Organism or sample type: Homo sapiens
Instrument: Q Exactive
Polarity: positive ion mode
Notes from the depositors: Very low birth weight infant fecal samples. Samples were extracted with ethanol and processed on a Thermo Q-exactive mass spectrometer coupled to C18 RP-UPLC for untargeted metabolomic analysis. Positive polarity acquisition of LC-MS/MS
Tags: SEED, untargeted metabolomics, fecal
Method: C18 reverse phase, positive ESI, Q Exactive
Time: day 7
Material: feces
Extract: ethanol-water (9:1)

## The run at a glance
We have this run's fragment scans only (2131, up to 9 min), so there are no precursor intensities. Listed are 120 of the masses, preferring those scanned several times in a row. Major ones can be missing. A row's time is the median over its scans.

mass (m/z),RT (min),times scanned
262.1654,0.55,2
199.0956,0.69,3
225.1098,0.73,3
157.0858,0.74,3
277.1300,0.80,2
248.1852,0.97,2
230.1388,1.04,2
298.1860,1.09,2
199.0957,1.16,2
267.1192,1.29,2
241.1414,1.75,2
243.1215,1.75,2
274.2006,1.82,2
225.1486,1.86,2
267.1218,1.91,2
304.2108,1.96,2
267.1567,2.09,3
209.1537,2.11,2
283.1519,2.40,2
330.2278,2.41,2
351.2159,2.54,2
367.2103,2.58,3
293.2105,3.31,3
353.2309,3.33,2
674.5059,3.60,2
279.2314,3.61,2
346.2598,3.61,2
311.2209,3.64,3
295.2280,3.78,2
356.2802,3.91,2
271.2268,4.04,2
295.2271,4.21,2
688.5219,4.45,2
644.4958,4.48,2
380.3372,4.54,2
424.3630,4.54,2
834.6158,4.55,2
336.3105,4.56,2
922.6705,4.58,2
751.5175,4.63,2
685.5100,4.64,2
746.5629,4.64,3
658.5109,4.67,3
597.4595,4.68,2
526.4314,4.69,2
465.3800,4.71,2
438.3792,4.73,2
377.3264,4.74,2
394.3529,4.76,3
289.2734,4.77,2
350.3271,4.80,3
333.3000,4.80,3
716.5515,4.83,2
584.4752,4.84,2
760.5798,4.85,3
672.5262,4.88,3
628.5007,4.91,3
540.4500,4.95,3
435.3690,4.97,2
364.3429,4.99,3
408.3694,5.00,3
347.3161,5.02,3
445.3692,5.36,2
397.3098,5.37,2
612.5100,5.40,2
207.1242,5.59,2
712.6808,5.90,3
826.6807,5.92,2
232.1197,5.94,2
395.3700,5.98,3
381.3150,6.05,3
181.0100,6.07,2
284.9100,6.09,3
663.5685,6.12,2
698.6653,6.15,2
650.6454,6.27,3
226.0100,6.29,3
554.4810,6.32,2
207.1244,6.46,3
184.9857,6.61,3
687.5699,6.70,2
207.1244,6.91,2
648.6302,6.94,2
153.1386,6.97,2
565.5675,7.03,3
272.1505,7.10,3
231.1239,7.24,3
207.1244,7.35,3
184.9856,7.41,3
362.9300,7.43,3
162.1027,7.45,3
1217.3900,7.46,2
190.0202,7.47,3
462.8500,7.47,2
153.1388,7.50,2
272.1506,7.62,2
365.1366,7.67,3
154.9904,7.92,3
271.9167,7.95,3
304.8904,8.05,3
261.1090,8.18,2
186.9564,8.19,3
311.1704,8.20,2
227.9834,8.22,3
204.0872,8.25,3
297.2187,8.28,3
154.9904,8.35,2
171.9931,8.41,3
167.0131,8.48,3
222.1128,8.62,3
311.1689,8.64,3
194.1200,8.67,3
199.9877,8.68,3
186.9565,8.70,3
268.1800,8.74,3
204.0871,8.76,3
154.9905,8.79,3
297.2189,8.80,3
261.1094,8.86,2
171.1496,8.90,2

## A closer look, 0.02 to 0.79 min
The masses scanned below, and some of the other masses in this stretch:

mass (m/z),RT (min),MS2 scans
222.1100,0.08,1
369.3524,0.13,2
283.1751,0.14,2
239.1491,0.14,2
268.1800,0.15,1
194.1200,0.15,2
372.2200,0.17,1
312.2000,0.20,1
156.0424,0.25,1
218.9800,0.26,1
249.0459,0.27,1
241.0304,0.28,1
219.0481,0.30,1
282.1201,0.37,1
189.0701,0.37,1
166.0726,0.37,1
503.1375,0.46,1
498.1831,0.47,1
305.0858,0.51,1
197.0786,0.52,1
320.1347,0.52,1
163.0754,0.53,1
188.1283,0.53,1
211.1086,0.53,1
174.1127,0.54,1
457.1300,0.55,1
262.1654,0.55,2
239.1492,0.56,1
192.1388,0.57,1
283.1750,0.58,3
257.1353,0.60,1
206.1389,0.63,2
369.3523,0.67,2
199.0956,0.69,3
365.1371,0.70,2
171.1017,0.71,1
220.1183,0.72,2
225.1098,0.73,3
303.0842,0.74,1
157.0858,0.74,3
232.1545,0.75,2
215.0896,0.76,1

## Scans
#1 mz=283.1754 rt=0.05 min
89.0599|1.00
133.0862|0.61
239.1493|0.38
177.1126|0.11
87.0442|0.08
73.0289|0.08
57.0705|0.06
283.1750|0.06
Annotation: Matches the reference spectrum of Hexaethylene glycol. Formula C12H26O7, ion [M+H]+, structure OCCOCCOCCOCCOCCOCCO. Compound class: Organic oxygen compounds / Organooxygen compounds.
Peak formulas, by exact mass:
- 87.0442: C4H7O2+
- 89.0599: C4H9O2+ (piece *CCOCCO)
- 133.0862: C6H13O3+ (piece *CCOCCOCCO)
- 177.1126: C8H17O4+ (piece *CCOCCOCCOCCO)
- 239.1493: C10H23O6+ loss of C2H4O
- 283.1750: precursor

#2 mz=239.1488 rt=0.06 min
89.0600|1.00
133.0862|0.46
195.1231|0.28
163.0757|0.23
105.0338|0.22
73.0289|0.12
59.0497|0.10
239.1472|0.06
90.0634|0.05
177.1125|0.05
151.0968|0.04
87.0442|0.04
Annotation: The ion is C10H23O6+. Class: Organooxygen compounds. May be an in-source fragment.
Peak formulas, by exact mass:
- 59.0497: C3H7O+
- 73.0289: C3H5O2+
- 87.0442: C4H7O2+
- 89.0600: C4H9O2+
- 105.0338: C7H5O+
- 133.0862: C6H13O3+
- 151.0968: C6H15O4+ loss of C4H8O2
- 177.1125: C8H17O4+ loss of C2H6O2
- 195.1231: C8H19O5+ loss of C2H4O
- 239.1472: precursor

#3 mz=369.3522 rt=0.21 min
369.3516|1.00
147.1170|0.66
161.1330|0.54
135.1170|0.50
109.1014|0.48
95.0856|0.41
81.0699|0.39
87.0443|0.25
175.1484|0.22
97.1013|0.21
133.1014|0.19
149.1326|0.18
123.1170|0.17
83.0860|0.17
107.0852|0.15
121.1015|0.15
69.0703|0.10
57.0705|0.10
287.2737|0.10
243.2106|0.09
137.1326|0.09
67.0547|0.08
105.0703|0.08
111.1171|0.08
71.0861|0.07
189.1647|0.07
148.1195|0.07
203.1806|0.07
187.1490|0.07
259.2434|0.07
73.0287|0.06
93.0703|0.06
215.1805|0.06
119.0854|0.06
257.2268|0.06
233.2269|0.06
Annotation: The ion is C27H45+. Class: Steroids and steroid derivatives.
Peak formulas, by exact mass:
- 57.0705: C4H9+
- 67.0547: C5H7+
- 69.0703: C5H9+
- 71.0861: C5H11+
- 81.0699: C6H9+
- 83.0860: C6H11+
- 93.0703: C7H9+
- 95.0856: C7H11+
- 97.1013: C7H13+
- 105.0703: C8H9+
- 107.0852: C8H11+
- 109.1014: C8H13+
- 111.1171: C8H15+
- 119.0854: C9H11+
- 121.1015: C9H13+
- 123.1170: C9H15+
- 133.1014: C10H13+
- 135.1170: C10H15+
- 137.1326: C10H17+
- 147.1170: C11H15+
- 149.1326: C11H17+
- 161.1330: C12H17+
- 175.1484: C13H19+
- 187.1490: C14H19+
- 189.1647: C14H21+
- 203.1806: C15H23+
- 215.1805: C16H23+
- 233.2269: C17H29+
- 243.2106: C18H27+
- 257.2268: C19H29+
- 259.2434: C19H31+
- 287.2737: C21H35+ loss of C6H10
- 369.3516: precursor

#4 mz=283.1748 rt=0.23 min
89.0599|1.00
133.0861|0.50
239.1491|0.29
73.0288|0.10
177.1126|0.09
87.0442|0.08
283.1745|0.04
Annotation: Tentative: Hexaethylene glycol (C12H26O7, [M+H]+), OCCOCCOCCOCCOCCOCCO, or a close isomer. Compound class: Organic oxygen compounds > Organooxygen compounds.
Peak formulas, by exact mass:
- 87.0442: C4H7O2+
- 89.0599: C4H9O2+
- 133.0861: C6H13O3+
- 177.1126: C8H17O4+
- 239.1491: C10H23O6+ loss of C2H4O
- 283.1745: precursor

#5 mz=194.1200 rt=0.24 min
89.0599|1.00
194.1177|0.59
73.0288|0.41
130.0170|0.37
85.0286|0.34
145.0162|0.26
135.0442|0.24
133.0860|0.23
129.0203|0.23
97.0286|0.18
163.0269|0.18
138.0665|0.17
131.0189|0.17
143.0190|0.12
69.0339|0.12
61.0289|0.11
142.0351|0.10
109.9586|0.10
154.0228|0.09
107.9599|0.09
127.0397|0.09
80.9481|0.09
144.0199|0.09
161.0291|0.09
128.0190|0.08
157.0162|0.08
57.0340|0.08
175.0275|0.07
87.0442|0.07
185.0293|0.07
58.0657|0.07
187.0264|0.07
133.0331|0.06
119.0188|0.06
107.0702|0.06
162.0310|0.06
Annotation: The ion is C11H16NO2+.
Peak formulas, by exact mass:
- 57.0340: C3H5O+
- 58.0657: C3H8N+
- 61.0289: C2H5O2+
- 69.0339: C4H5O+
- 73.0288: C3H5O2+
- 85.0286: C4H5O2+
- 87.0442: C4H7O2+
- 97.0286: C5H5O2+ loss of C6H11N
- 135.0442: C8H7O2+ loss of C3H9N
- 194.1177: precursor

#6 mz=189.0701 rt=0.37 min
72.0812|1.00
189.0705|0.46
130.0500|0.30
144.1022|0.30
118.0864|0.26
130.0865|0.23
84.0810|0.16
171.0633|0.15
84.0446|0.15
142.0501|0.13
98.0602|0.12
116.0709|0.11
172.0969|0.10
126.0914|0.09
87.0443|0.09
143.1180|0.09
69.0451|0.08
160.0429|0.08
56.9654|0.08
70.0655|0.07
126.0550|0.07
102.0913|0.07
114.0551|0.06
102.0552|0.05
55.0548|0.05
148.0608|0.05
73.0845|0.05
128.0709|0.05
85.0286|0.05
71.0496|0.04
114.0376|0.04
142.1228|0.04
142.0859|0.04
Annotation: Small ions: 130.0865 C6H12NO2+, 116.0709 C5H10NO2+, 114.0551 C5H8NO2+, 102.0552 C4H8NO2+, 98.0602 C5H8NO+, 87.0443 C4H7O2+, 84.0810 C5H10N+, 84.0446 C4H6NO+, 72.0812 C4H10N+, 70.0655 C4H8N+, 69.0451 C3H5N2+, 55.0548 C4H7+. Formula candidates: C7H13N2O2S+, score 0.37. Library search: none.

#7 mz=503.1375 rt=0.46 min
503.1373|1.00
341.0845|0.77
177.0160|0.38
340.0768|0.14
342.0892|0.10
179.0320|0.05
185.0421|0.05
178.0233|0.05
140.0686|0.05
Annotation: C19H28NaO14+; most likely C19H28O14 as [M+Na]+. No structure assigned. Class: Organooxygen compounds.
Ranked candidates for C19H28O14 [M+Na]+:
- COc1cc(O)cc(OC2OC(CO)C(O)C(O)C2O)c1OC1OC(CO)C(O)C(O)C1O (in silico), p=11%
- COc1c(OC2OC(CO)C(O)C(O)C2O)ccc(OC2OC(CO)C(O)C(O)C2O)c1O (in silico), p=4%
- COc1cc(OC2OC(CO)C(O)C(O)C2O)cc(O)c1OC1OC(CO)C(O)C(O)C1O (in silico), p=4%
- something else, p=81%
Peak formulas, by exact mass:
- 177.0160: C7H6NaO4+
- 179.0320: C7H8NaO4+
- 185.0421: C6H10NaO5+
- 340.0768: C13H17NaO9+•
- 341.0845: C13H18NaO9+
- 503.1373: precursor

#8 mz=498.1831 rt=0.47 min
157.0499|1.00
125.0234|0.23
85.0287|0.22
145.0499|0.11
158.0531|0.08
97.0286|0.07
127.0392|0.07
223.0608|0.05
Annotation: Appears at about the same time as scan 7, and the two masses fit one molecule, C19H28O14, as [M+Na]+ there and [M+NH4]+ here. So this ion is probably C19H32NO14+.
Peak formulas, by exact mass:
- 85.0287: C4H5O2+
- 97.0286: C5H5O2+
- 127.0392: C6H7O3+
- 145.0499: C6H9O4+
- 157.0499: C7H9O4+
- 223.0608: C11H11O5+

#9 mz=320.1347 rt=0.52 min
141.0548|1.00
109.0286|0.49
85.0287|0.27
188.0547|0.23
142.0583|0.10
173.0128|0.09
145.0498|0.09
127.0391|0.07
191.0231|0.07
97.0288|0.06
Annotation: The ion is C13H22NO8+. Class: Organooxygen compounds.
Peak formulas, by exact mass:
- 85.0287: C4H5O2+
- 97.0288: C5H5O2+
- 109.0286: C6H5O2+
- 127.0391: C6H7O3+
- 141.0548: C7H9O3+
- 145.0498: C6H9O4+
- 188.0547: C7H10NO5+

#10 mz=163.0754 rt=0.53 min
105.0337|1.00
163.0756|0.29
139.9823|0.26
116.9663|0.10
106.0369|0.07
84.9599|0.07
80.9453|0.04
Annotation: The ion is C10H11O2+. May be an in-source fragment.
Peak formulas, by exact mass:
- 105.0337: C7H5O+ loss of C3H6O
- 163.0756: precursor

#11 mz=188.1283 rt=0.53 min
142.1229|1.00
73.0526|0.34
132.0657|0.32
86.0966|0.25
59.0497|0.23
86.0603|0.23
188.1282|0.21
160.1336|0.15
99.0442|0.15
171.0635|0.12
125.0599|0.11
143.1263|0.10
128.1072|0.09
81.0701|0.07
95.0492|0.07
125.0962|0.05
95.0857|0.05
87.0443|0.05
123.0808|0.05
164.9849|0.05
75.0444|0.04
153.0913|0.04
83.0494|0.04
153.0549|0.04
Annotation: The ion is C9H18NO3+. Class: Carboxylic acids and derivatives.
Peak formulas, by exact mass:
- 59.0497: C3H7O+
- 75.0444: C3H7O2+
- 81.0701: C6H9+
- 83.0494: C5H7O+
- 86.0603: C4H8NO+
- 86.0966: C5H12N+
- 87.0443: C4H7O2+
- 95.0492: C6H7O+
- 95.0857: C7H11+ loss of C2H7NO3
- 99.0442: C5H7O2+ loss of C4H11NO
- 123.0808: C8H11O+
- 125.0599: C7H9O2+
- 125.0962: C8H13O+ loss of CH5NO2
- 128.1072: C7H14NO+ loss of C2H4O2
- 132.0657: C5H10NO3+ loss of C4H8
- 142.1229: C8H16NO+ loss of CH2O2
- 153.0913: C9H13O2+ loss of H2O + NH3
- 160.1336: C8H18NO2+ loss of CO
- 188.1282: precursor

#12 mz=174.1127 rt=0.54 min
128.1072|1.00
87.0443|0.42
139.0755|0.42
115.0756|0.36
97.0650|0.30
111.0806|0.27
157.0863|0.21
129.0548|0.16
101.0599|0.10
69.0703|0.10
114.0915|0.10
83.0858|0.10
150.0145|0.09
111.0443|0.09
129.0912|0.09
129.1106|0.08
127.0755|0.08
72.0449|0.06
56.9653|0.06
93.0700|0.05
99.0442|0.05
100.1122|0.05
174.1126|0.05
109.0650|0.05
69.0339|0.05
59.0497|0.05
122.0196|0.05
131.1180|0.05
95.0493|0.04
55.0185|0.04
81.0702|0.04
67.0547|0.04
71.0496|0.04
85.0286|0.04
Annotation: The ion is C8H16NO3+.
Peak formulas, by exact mass:
- 55.0185: C3H3O+
- 59.0497: C3H7O+
- 67.0547: C5H7+
- 69.0339: C4H5O+
- 69.0703: C5H9+
- 71.0496: C4H7O+
- 72.0449: C3H6NO+
- 81.0702: C6H9+ loss of C2H7NO3
- 83.0858: C6H11+ loss of C2H5NO3
- 85.0286: C4H5O2+ loss of C4H11NO
- 87.0443: C4H7O2+ loss of C4H9NO
- 93.0700: C7H9+
- 95.0493: C6H7O+
- 97.0650: C6H9O+ loss of C2H7NO2
- 99.0442: C5H7O2+ loss of C3H9NO
- 100.1122: C6H14N+ loss of C2H2O3
- 101.0599: C5H9O2+ loss of C3H7NO
- 109.0650: C7H9O+
- 111.0443: C6H7O2+
- 111.0806: C7H11O+ loss of CH5NO2
- 114.0915: C6H12NO+ loss of C2H4O2
- 115.0756: C6H11O2+ loss of C2H5NO
- 127.0755: C7H11O2+ loss of CH5NO
- 128.1072: C7H14NO+ loss of CH2O2
- 129.0548: C6H9O3+ loss of C2H7N
- 129.0912: C7H13O2+ loss of CH3NO
- 139.0755: C8H11O2+ loss of H2O + NH3
- 157.0863: C8H13O3+ loss of NH3
- 174.1126: precursor

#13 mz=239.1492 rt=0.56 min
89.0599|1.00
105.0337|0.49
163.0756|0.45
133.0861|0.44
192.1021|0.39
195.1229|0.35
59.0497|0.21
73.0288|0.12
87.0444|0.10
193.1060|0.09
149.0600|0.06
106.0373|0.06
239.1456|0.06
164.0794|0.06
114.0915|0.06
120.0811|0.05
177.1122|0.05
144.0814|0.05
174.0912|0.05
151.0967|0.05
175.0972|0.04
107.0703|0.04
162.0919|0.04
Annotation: The ion is C10H23O6+. May be an in-source fragment.
Peak formulas, by exact mass:
- 59.0497: C3H7O+
- 73.0288: C3H5O2+
- 87.0444: C4H7O2+
- 89.0599: C4H9O2+
- 105.0337: C7H5O+
- 107.0703: C4H11O3+
- 133.0861: C6H13O3+
- 151.0967: C6H15O4+ loss of C4H8O2
- 175.0972: C8H15O4+
- 177.1122: C8H17O4+ loss of C2H6O2
- 195.1229: C8H19O5+ loss of C2H4O

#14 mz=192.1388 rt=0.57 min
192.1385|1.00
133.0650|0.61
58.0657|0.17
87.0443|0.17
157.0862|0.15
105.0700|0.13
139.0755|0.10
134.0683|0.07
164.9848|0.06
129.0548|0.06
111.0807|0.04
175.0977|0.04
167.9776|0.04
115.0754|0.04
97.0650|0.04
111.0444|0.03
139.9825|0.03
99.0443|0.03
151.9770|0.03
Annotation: The ion is C12H18NO+. May be an in-source fragment.
Peak formulas, by exact mass:
- 58.0657: C3H8N+
- 97.0650: C6H9O+ loss of C6H9N
- 105.0700: C8H9+ loss of C4H9NO
- 111.0807: C7H11O+ loss of C5H7N
- 133.0650: C9H9O+ loss of C3H9N
- 192.1385: precursor

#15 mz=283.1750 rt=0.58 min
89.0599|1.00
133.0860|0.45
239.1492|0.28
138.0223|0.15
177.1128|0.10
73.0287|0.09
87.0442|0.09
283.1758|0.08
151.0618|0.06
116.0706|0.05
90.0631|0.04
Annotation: Tentative: Hexaethylene glycol (C12H26O7, [M+H]+), OCCOCCOCCOCCOCCOCCO, or a close isomer. Class: Organic oxygen compounds > Organooxygen compounds.
Peak formulas, by exact mass:
- 87.0442: C4H7O2+
- 89.0599: C4H9O2+
- 133.0860: C6H13O3+
- 177.1128: C8H17O4+
- 239.1492: C10H23O6+ loss of C2H4O
- 283.1758: precursor

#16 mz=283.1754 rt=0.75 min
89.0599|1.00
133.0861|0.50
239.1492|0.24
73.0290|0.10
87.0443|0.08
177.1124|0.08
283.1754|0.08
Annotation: Level 2: Hexaethylene glycol | C12H26O7 | [M+H]+ | C(COCCO)OCCOCCOCCOCCO. Compound class: Organooxygen compounds.
Peak formulas, by exact mass:
- 87.0443: C4H7O2+
- 89.0599: C4H9O2+ (piece *CCOCCO)
- 133.0861: C6H13O3+ (piece *CCOCCOCCO)
- 177.1124: C8H17O4+ (piece *CCOCCOCCOCCO)
- 239.1492: C10H23O6+ loss of C2H4O
- 283.1754: precursor

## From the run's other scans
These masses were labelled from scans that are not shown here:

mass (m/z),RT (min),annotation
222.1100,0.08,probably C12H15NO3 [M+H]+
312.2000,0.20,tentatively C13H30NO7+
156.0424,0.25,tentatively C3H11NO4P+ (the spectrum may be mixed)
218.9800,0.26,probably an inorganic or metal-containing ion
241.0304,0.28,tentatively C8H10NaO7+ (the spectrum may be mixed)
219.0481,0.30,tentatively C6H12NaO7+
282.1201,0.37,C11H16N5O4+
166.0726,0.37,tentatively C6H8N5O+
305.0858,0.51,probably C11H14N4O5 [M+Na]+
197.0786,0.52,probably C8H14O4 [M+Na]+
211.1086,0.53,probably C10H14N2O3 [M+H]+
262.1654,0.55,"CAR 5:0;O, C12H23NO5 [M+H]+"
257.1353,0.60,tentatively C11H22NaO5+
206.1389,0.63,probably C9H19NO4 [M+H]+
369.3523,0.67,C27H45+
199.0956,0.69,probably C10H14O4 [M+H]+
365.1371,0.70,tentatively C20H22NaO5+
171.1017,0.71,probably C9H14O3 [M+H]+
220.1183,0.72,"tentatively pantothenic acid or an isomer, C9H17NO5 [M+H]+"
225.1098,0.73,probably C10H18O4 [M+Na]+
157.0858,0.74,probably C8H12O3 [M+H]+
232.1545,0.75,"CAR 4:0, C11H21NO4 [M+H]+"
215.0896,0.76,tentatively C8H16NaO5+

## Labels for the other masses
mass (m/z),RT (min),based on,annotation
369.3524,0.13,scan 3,C27H45+
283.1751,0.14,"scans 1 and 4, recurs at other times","putatively Hexaethylene glycol, C12H26O7 [M+H]+, usually a lab contaminant (perhaps background, or a peak's tail)"
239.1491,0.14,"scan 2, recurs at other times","C10H23O6+ (perhaps background, or a peak's tail)"
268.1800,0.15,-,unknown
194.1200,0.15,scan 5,C11H16NO2+
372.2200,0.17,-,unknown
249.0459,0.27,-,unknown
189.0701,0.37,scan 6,unknown
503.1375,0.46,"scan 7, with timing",probably [M+Na]+ of the molecule that gives 498.1831 (C19H28O14)
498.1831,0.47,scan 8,probably C19H28O14 [M+NH4]+
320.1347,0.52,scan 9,C13H22NO8+
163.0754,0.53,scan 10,C10H11O2+
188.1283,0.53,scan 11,C9H18NO3+
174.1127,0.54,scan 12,C8H16NO3+
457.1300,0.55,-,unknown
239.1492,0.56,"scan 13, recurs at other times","C10H23O6+ (perhaps background, or a peak's tail)"
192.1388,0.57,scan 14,probably C12H18NO+
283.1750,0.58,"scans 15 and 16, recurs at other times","putatively Hexaethylene glycol, C12H26O7 [M+H]+, usually a lab contaminant (perhaps background, or a peak's tail)"
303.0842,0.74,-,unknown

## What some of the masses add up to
- At 0.47 min, 2 masses probably come from one molecule, C19H28O14: 498.1831 [M+NH4]+ and 503.1375 [M+Na]+.